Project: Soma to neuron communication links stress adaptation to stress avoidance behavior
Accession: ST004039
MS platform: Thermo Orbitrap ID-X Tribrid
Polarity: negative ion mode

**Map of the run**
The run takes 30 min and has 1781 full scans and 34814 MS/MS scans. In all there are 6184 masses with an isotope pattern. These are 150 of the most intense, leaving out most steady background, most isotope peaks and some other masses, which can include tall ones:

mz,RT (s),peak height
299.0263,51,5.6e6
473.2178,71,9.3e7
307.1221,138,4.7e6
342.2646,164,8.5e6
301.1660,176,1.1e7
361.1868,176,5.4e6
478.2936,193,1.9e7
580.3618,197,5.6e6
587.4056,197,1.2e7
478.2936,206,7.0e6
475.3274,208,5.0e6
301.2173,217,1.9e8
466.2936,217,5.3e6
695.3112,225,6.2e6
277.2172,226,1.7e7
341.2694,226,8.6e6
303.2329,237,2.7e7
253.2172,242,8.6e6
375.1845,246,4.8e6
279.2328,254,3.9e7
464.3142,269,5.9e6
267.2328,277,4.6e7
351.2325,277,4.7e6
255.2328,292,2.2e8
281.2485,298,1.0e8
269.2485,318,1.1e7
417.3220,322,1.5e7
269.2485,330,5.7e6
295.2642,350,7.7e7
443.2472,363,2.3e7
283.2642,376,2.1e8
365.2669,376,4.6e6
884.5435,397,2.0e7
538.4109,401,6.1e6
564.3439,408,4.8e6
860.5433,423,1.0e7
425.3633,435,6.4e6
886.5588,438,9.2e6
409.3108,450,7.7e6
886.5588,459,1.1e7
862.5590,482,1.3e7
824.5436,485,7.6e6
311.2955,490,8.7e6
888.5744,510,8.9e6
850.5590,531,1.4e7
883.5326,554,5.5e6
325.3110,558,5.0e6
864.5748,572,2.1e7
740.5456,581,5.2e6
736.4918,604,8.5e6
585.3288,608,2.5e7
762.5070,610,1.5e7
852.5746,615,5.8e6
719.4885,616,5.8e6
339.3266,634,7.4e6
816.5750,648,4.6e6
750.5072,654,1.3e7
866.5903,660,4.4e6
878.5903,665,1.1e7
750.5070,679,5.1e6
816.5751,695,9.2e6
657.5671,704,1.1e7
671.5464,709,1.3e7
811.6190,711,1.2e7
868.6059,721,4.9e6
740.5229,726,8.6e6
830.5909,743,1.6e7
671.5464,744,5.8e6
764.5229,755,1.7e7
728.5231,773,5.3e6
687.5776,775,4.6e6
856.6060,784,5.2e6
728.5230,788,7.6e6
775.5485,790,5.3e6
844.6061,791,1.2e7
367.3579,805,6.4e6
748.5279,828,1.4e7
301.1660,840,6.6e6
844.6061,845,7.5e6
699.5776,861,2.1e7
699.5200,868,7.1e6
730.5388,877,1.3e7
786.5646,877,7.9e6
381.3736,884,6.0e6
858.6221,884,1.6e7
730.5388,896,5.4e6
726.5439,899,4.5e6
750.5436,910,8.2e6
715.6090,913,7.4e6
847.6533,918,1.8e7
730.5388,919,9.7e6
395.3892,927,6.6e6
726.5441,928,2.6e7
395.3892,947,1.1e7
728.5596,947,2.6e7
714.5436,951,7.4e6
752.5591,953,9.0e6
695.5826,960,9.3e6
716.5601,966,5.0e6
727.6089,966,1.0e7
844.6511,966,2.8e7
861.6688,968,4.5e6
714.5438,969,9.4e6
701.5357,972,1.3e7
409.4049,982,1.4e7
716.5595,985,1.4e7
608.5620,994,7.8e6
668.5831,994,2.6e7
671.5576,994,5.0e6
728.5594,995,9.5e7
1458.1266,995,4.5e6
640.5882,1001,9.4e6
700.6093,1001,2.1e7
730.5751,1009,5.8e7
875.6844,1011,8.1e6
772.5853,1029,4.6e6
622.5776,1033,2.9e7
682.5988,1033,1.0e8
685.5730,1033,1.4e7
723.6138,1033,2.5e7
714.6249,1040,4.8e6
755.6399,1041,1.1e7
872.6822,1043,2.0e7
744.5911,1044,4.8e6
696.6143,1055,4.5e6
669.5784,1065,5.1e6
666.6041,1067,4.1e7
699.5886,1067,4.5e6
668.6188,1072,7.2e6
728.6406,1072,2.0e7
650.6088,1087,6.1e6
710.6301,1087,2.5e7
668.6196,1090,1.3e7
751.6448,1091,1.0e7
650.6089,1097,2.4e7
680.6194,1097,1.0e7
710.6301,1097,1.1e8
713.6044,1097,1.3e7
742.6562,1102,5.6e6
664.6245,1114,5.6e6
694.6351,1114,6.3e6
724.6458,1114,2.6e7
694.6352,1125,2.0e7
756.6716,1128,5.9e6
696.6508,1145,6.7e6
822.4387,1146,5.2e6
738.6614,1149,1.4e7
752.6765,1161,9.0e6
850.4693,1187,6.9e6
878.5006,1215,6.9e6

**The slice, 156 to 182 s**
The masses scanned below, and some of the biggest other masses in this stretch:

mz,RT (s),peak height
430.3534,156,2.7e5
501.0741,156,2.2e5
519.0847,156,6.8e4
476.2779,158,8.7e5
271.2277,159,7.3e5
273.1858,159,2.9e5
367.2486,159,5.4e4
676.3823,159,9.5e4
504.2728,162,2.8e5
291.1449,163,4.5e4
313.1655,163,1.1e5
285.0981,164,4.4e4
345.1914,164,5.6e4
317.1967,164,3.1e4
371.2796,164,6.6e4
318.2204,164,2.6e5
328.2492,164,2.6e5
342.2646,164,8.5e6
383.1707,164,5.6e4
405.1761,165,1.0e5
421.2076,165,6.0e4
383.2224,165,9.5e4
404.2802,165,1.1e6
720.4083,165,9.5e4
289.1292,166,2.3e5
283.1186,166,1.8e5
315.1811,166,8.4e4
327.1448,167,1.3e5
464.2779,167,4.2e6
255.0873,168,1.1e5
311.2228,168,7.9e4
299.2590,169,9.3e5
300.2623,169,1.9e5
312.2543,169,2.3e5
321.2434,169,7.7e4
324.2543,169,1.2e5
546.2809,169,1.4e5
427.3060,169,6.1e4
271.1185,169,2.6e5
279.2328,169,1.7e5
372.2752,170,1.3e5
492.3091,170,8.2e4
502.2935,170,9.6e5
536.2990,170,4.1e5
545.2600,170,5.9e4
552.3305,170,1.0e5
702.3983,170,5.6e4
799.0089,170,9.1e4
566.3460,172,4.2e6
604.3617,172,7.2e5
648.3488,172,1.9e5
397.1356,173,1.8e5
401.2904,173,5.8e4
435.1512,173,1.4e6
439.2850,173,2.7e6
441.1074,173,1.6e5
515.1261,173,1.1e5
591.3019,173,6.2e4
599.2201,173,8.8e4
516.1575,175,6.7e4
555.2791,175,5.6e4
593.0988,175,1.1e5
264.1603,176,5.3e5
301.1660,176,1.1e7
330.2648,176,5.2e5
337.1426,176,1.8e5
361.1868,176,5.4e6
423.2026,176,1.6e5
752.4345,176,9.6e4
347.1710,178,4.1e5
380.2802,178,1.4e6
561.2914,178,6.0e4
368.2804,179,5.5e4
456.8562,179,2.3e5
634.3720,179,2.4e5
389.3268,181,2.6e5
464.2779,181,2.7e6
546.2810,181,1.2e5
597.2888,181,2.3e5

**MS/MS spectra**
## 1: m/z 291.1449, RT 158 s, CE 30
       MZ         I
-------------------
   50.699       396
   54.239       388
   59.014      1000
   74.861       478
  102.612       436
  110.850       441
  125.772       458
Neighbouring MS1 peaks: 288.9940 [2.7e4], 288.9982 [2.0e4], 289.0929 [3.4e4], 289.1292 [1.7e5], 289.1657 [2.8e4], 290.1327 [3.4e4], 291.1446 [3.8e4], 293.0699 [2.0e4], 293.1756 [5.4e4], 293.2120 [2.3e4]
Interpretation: Best ion formula, uncertain: C13H23O7-. This scan alone may not settle the call. Some main peaks are unassigned, so the spectrum may be mixed.

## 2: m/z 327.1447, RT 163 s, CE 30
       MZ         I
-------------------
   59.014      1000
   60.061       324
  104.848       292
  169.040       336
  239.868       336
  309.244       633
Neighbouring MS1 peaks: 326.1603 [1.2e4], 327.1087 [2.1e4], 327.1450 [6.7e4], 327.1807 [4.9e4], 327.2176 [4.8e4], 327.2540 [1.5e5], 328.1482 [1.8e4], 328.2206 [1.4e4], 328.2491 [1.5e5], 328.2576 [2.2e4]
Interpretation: Best ion formula, uncertain: C16H23O7-. This scan alone may not settle the call. The spectrum may be mixed.

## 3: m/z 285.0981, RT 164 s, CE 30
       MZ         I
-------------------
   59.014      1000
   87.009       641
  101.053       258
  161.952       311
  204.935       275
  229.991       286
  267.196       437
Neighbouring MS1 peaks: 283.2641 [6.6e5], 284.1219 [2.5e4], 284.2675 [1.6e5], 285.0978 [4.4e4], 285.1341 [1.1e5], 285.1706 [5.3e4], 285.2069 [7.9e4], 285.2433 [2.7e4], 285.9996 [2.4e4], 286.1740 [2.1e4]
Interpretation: Best ion formula, uncertain: C13H17O7-. This scan alone may not settle the call. (p = 0.89) The spectrum may be mixed.
Candidates for C13H18O7 [M-H]-, with the chance of each: 15% OCC1OC(OCc2ccc(O)cc2)C(O)C(O)C1O; 5% 2-hydroxybenzyl beta-d-glucopyranoside, OCC1OC(OCc2ccccc2O)C(O)C(O)C1O; 80% not listed
Peak formulas, by exact mass: 87.009: C3H3O3- (loss of C10H14O4); 59.014: C2H3O2-

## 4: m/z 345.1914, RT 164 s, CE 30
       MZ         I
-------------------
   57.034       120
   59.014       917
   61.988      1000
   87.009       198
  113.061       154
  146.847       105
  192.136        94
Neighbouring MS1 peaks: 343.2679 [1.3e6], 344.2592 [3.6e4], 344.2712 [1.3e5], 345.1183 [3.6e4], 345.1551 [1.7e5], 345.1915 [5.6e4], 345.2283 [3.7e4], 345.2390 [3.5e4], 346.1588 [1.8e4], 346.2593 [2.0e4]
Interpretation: Best ion formula, uncertain: C17H29O7-. This scan alone may not settle the call. (p = 0.83) The spectrum may be mixed.
Peak formulas, by exact mass: 113.061: C6H9O2-; 87.009: C3H3O3-; 59.014: C2H3O2-; 57.034: C3H5O-

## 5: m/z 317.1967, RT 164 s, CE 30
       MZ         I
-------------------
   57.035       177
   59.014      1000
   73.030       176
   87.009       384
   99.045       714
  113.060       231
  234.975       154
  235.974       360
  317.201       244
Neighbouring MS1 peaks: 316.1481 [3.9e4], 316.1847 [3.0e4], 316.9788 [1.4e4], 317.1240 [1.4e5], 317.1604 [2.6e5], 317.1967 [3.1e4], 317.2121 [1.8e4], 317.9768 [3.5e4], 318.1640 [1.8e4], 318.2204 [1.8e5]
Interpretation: The ion is C16H29O6-. (p = 0.98).
Peak formulas, by exact mass: 113.060: C6H9O2-; 99.045: C5H7O2-; 87.009: C3H3O3-; 73.030: C3H5O2-; 59.014: C2H3O2-; 57.035: C3H5O-

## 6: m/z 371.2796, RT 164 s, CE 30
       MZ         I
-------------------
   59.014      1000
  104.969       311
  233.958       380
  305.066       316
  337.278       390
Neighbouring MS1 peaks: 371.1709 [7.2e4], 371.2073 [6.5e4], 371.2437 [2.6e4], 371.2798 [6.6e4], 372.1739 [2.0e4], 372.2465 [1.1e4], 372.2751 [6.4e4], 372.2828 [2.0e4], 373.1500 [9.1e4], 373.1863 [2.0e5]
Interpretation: Best ion formula, uncertain: C21H39O5-. The spectrum may be mixed.

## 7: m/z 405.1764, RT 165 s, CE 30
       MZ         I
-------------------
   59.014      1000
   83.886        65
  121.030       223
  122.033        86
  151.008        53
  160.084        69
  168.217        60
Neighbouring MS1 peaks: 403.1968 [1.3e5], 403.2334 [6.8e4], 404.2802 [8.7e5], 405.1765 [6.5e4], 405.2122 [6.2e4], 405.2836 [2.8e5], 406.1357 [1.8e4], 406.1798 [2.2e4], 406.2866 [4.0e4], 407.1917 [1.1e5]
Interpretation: The ion is C18H29O10-. This scan alone may not settle the call. (p = 0.95) The spectrum may be mixed.
Peak formulas, by exact mass: 121.030: C7H5O2-; 59.014: C2H3O2-

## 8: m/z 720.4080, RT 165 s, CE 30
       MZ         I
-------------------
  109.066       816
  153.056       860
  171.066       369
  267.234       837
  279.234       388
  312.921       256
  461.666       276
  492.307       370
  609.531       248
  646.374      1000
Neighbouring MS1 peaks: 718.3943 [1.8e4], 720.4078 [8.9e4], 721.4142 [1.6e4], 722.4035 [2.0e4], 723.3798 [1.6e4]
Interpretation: The ion is C35H63NO12P-. (p = 0.95). Class: Glycerophospholipids.
Peak formulas, by exact mass: 646.374: C32H57NO10P- (loss of C3H6O2); 171.066: C8H11O4-; 153.056: C8H9O3-; 109.066: C7H9O-

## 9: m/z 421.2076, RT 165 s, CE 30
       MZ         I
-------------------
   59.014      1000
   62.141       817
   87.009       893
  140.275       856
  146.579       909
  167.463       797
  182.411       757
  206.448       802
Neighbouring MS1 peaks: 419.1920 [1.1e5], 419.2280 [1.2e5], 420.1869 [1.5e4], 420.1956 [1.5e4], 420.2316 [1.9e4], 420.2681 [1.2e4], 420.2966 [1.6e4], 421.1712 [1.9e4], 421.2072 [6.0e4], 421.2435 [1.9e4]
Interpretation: The ion is C19H33O10-. Another ion of the same compound would help confirm this. Some main peaks are unassigned, so the spectrum may be mixed.

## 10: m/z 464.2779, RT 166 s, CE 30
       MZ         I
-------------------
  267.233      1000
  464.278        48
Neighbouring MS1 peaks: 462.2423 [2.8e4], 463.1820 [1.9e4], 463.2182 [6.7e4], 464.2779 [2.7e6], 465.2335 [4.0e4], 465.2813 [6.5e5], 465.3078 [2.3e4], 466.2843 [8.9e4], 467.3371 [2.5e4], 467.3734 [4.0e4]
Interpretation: Probably LPE 17:1, C22H44NO7P, as [M-H]-. (p = 0.75).
Peak formulas, by exact mass: 464.278: C22H43NO7P- precursor; 267.233: C17H31O2- (loss of C5H12NO5P)

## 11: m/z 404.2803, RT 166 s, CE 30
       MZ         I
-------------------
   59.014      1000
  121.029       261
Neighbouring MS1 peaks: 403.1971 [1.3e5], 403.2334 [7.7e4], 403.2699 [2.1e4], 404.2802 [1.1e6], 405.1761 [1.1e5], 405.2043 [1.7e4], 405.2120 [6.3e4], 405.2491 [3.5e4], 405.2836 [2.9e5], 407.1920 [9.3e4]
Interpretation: The ion is C24H38NO4-. (p = 0.94).
Peak formulas, by exact mass: 121.029: C7H5O2-; 59.014: C2H3O2-

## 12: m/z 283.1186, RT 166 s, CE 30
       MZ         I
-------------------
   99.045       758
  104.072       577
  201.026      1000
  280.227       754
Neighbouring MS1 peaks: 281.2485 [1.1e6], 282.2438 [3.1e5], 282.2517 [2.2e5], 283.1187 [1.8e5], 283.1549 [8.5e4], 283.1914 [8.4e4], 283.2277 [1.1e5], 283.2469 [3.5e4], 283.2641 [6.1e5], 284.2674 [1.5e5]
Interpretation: Best ion formula, uncertain: C14H19O6-. This scan alone may not settle the call. The spectrum may be mixed.

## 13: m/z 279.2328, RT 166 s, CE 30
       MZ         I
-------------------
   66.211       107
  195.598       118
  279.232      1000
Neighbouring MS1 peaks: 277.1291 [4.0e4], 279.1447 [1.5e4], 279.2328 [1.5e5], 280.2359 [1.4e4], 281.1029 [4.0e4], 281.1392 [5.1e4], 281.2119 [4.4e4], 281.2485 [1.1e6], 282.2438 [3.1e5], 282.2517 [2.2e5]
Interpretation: Best ion formula, uncertain: C18H31O2-. This scan alone may not settle the call.

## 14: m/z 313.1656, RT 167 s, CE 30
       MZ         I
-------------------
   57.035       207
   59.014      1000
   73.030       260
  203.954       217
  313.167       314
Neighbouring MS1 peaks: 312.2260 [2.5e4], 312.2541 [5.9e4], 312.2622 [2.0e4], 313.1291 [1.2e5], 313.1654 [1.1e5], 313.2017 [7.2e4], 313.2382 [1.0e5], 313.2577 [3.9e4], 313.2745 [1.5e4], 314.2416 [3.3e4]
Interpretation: The ion is C16H25O6-. (p = 0.91).
Peak formulas, by exact mass: 313.167: C16H25O6- precursor; 73.030: C3H5O2-; 59.014: C2H3O2-; 57.035: C3H5O-

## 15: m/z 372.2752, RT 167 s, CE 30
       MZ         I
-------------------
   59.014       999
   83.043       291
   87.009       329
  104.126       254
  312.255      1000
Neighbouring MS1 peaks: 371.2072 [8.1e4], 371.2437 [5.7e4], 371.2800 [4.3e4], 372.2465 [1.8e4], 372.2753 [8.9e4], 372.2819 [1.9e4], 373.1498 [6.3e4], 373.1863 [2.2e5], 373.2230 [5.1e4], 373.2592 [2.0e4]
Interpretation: The ion is C20H38NO5-. (p = 0.99).
Peak formulas, by exact mass: 312.255: C18H34NO3- (loss of C2H4O2); 87.009: C3H3O3-; 59.014: C2H3O2-

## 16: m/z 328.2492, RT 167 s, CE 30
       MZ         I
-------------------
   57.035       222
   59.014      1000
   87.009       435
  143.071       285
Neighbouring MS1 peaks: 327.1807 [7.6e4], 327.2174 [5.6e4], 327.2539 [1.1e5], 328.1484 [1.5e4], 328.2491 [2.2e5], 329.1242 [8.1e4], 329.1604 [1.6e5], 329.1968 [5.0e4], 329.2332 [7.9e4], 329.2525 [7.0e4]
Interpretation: The ion is C18H34NO4-. This scan alone may not settle the call. (p = 0.92).
Peak formulas, by exact mass: 143.071: C7H11O3- (loss of C11H23NO); 87.009: C3H3O3-; 59.014: C2H3O2-; 57.035: C3H5O-

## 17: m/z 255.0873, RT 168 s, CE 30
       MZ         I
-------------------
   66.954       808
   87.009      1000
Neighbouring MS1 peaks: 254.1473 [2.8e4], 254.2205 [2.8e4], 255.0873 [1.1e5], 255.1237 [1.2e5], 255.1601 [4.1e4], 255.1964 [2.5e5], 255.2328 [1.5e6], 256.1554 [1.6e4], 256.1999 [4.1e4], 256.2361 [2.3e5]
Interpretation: The ion is C12H15O6-. This scan alone may not settle the call. (p = 0.95) The spectrum may be mixed.
Peak formulas, by exact mass: 87.009: C3H3O3- (loss of C9H12O3)

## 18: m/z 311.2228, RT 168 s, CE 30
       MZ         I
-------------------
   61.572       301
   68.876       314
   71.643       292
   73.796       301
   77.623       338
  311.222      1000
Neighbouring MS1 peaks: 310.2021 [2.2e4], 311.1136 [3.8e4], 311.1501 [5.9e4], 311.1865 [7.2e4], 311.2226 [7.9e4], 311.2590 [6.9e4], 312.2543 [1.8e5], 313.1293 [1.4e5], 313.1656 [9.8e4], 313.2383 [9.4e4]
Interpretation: Best ion formula, uncertain: C18H31O4-. This scan alone may not settle the call. The spectrum may be mixed.

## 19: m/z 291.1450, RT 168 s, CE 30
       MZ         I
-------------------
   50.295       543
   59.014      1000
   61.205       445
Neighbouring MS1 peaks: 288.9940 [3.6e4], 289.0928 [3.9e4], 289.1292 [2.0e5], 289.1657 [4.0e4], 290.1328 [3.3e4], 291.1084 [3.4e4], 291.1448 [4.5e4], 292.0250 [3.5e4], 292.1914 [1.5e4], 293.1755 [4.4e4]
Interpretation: Best ion formula, uncertain: C13H23O7-. This scan alone may not settle the call. (p = 0.85).
Peak formulas, by exact mass: 59.014: C2H3O2-

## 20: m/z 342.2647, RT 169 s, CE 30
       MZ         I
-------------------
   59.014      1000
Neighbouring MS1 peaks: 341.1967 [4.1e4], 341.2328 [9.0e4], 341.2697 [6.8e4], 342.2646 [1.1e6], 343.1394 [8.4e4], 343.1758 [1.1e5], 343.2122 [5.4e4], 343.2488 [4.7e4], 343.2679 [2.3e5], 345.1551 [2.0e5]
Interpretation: The ion is C19H36NO4-. (p = 0.96).
Peak formulas, by exact mass: 59.014: C2H3O2-

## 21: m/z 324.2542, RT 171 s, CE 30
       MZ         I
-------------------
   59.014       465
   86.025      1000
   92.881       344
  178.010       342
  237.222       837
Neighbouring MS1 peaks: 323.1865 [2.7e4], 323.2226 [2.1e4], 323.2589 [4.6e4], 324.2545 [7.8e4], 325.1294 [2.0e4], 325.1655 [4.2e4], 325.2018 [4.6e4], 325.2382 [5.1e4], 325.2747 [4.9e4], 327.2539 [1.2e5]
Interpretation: The ion is C19H34NO3-. (p = 0.99).
Peak formulas, by exact mass: 237.222: C16H29O- (loss of C3H5NO2); 86.025: C3H4NO2-; 59.014: C2H3O2-

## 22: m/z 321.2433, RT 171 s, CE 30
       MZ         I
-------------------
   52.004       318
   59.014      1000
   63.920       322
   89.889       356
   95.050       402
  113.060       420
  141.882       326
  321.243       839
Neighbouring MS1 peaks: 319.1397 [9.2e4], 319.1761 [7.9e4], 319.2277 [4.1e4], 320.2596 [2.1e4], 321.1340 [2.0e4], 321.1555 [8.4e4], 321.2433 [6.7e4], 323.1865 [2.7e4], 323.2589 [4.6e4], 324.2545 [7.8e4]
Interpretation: The ion is C20H33O3-. (p = 0.96).
Peak formulas, by exact mass: 321.243: C20H33O3- precursor; 113.060: C6H9O2-; 95.050: C6H7O-; 59.014: C2H3O2-

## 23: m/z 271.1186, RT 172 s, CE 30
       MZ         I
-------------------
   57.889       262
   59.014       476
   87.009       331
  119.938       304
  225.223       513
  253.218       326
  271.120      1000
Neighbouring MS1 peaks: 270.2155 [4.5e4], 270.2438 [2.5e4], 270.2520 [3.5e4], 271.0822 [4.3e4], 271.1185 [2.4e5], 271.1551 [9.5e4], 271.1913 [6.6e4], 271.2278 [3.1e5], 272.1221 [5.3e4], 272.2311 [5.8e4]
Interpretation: Best ion formula, uncertain: C13H19O6-. This scan alone may not settle the call. The spectrum may be mixed.

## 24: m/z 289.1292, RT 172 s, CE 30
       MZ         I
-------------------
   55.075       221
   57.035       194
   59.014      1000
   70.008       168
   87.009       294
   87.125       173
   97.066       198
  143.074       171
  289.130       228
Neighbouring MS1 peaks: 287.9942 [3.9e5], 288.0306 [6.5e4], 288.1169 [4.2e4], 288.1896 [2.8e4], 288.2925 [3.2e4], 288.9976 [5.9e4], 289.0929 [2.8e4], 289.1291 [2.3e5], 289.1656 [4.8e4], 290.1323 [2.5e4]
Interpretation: Best ion formula, uncertain: C13H21O7-. (p = 0.77).
Peak formulas, by exact mass: 289.130: C13H21O7- precursor; 97.066: C6H9O- (loss of C7H12O6); 87.009: C3H3O3-; 59.014: C2H3O2-; 57.035: C3H5O-

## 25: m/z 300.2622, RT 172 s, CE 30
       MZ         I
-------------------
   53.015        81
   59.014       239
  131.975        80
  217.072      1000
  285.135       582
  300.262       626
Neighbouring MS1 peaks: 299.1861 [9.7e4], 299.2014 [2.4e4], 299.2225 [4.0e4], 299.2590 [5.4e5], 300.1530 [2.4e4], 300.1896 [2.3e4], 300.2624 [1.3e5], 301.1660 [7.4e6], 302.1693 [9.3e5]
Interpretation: Unknown.

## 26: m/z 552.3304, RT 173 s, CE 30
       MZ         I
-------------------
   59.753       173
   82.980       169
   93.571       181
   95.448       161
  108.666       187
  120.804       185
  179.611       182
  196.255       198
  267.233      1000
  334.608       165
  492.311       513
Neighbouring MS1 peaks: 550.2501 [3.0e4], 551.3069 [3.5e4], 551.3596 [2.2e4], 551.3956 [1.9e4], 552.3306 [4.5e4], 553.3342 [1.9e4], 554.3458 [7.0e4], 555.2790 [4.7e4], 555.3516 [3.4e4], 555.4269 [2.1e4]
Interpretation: The ion is C26H51NO9P-. Some main peaks are unassigned, so the spectrum may be mixed.

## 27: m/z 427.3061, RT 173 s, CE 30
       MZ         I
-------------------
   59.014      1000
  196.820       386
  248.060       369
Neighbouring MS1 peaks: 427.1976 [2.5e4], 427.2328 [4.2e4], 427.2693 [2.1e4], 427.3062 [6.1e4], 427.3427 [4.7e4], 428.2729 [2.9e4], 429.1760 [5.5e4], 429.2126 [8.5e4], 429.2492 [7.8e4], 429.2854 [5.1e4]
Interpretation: Best ion formula, uncertain: C24H43O6-. (p = 0.86) The spectrum may be mixed.
Peak formulas, by exact mass: 59.014: C2H3O2-

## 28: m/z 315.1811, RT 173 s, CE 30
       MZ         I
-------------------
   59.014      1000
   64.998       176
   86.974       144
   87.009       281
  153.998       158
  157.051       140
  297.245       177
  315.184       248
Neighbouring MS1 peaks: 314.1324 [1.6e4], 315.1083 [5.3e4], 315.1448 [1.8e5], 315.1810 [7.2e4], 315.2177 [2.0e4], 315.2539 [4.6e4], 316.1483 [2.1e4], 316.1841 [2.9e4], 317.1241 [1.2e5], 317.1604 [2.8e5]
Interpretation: Best ion formula, uncertain: C16H27O6-. (p = 0.65) The spectrum may be mixed.
Peak formulas, by exact mass: 315.184: C16H27O6- precursor; 157.051: C7H9O4- (loss of C9H18O2); 87.009: C3H3O3-; 59.014: C2H3O2-

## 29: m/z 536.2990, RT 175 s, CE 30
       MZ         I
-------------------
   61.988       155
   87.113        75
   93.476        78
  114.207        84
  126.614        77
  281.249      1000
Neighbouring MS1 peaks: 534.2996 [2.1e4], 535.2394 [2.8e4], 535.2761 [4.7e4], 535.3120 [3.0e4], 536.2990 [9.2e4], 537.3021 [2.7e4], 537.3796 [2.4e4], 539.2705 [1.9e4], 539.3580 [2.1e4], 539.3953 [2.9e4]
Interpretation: Best ion formula, uncertain: C25H47NO9P-. (p = 0.62).
Peak formulas, by exact mass: 281.249: C18H33O2-

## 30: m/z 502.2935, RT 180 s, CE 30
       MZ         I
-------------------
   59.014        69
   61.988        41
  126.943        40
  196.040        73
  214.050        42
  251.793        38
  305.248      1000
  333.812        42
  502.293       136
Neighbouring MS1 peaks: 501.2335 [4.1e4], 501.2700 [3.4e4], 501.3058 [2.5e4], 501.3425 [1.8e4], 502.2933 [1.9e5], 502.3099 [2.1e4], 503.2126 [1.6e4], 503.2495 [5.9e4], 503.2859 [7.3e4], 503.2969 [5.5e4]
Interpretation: Level 3: LPE 20:3 | C25H46NO7P | [M-H]-. The chain is known only by its carbons and double bonds.
Peak formulas, by exact mass: 502.293: C25H45NO7P- precursor; 305.248: C20H33O2- (loss of C5H12NO5P); 214.050: C5H13NO6P-; 59.014: C2H3O2-

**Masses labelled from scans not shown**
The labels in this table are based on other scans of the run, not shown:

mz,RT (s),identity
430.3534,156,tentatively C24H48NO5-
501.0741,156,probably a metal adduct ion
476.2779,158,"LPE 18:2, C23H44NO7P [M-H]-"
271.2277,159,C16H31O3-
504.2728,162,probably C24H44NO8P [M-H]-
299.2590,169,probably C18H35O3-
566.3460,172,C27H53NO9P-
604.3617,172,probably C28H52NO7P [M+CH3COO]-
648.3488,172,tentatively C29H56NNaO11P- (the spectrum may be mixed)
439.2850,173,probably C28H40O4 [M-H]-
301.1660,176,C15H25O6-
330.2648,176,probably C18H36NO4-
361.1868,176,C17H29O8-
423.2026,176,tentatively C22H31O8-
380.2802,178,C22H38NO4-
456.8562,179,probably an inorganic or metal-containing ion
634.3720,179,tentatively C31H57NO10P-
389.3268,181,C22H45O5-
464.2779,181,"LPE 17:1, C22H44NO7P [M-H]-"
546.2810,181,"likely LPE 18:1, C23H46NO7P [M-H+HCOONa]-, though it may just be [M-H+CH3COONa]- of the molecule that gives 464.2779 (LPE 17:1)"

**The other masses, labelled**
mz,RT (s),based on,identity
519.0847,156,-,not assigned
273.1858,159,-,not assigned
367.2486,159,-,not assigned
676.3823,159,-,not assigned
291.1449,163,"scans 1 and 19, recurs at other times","tentatively C13H23O7- (the spectrum may be mixed) (perhaps background, or a peak's tail)"
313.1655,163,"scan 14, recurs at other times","C16H25O6- (perhaps background, or a peak's tail)"
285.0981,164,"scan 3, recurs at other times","tentatively C13H17O7- (the spectrum may be mixed) (perhaps background, or a peak's tail)"
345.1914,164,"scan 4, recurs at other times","tentatively C17H29O7- (the spectrum may be mixed) (perhaps background, or a peak's tail)"
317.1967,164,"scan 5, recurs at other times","C16H29O6- (perhaps background, or a peak's tail)"
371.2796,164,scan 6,tentatively C21H39O5- (the spectrum may be mixed)
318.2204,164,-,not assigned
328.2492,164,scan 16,probably C18H34NO4-
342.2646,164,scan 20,C19H36NO4-
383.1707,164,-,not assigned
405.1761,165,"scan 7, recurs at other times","probably C18H29O10- (the spectrum may be mixed) (perhaps background, or a peak's tail)"
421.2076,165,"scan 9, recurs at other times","probably C19H33O10- (the spectrum may be mixed) (perhaps background, or a peak's tail)"
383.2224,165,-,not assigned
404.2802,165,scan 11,C24H38NO4-
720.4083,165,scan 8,C35H63NO12P-
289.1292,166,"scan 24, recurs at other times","tentatively C13H21O7- (perhaps background, or a peak's tail)"
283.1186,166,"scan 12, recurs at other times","tentatively C14H19O6- (the spectrum may be mixed) (perhaps background, or a peak's tail)"
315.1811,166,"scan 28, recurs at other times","tentatively C16H27O6- (the spectrum may be mixed) (perhaps background, or a peak's tail)"
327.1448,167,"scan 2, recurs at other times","tentatively C16H23O7- (the spectrum may be mixed) (perhaps background, or a peak's tail)"
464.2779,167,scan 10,"likely LPE 17:1, C22H44NO7P [M-H]-, often an added standard"
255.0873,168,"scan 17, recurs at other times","probably C12H15O6- (the spectrum may be mixed) (perhaps background, or a peak's tail)"
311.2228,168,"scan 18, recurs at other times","tentatively C18H31O4- (the spectrum may be mixed) (perhaps background, or a peak's tail)"
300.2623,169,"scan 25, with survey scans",probably an isotope peak of 299.2590
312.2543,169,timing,probably an in-source fragment of the molecule that gives 372.2752 (C20H38NO5-)
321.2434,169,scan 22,C20H33O3-
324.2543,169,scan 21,C19H34NO3-
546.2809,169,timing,"probably [M-H+CH3COONa]- of the molecule that gives 464.2779 (likely LPE 17:1), often an added standard"
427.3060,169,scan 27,tentatively C24H43O6- (the spectrum may be mixed)
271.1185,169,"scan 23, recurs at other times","tentatively C13H19O6- (the spectrum may be mixed) (perhaps background, or a peak's tail)"
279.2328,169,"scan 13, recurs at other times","tentatively C18H31O2- (perhaps background, or a peak's tail)"
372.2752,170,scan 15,C20H38NO5-
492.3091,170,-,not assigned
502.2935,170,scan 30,"LPE 20:3, C25H46NO7P [M-H]-"
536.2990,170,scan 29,tentatively C25H47NO9P-
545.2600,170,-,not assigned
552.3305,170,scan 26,probably C26H51NO9P- (the spectrum may be mixed)
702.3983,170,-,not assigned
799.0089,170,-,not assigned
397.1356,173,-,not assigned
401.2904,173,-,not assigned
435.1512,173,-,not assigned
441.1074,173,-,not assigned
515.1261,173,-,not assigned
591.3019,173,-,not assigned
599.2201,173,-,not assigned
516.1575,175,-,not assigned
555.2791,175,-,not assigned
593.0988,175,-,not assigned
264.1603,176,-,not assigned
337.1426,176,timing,probably [M+Cl]- of the molecule that gives 301.1660 (C15H26O6)
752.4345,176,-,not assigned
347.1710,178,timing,probably [M+HCOO]- of the molecule that gives 301.1660 (C15H26O6)
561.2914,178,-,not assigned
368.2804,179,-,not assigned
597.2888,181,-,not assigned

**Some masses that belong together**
- At 167 s, 2 masses probably come from one molecule, likely LPE 17:1 (C22H44NO7P), often an added standard: 464.2779 [M-H]- and 546.2809 [M-H+CH3COONa]-.
- At 176 s, 3 masses probably come from one molecule, C15H26O6: 301.1660 [M-H]-, 347.1710 [M+HCOO]- and 337.1426 [M+Cl]-.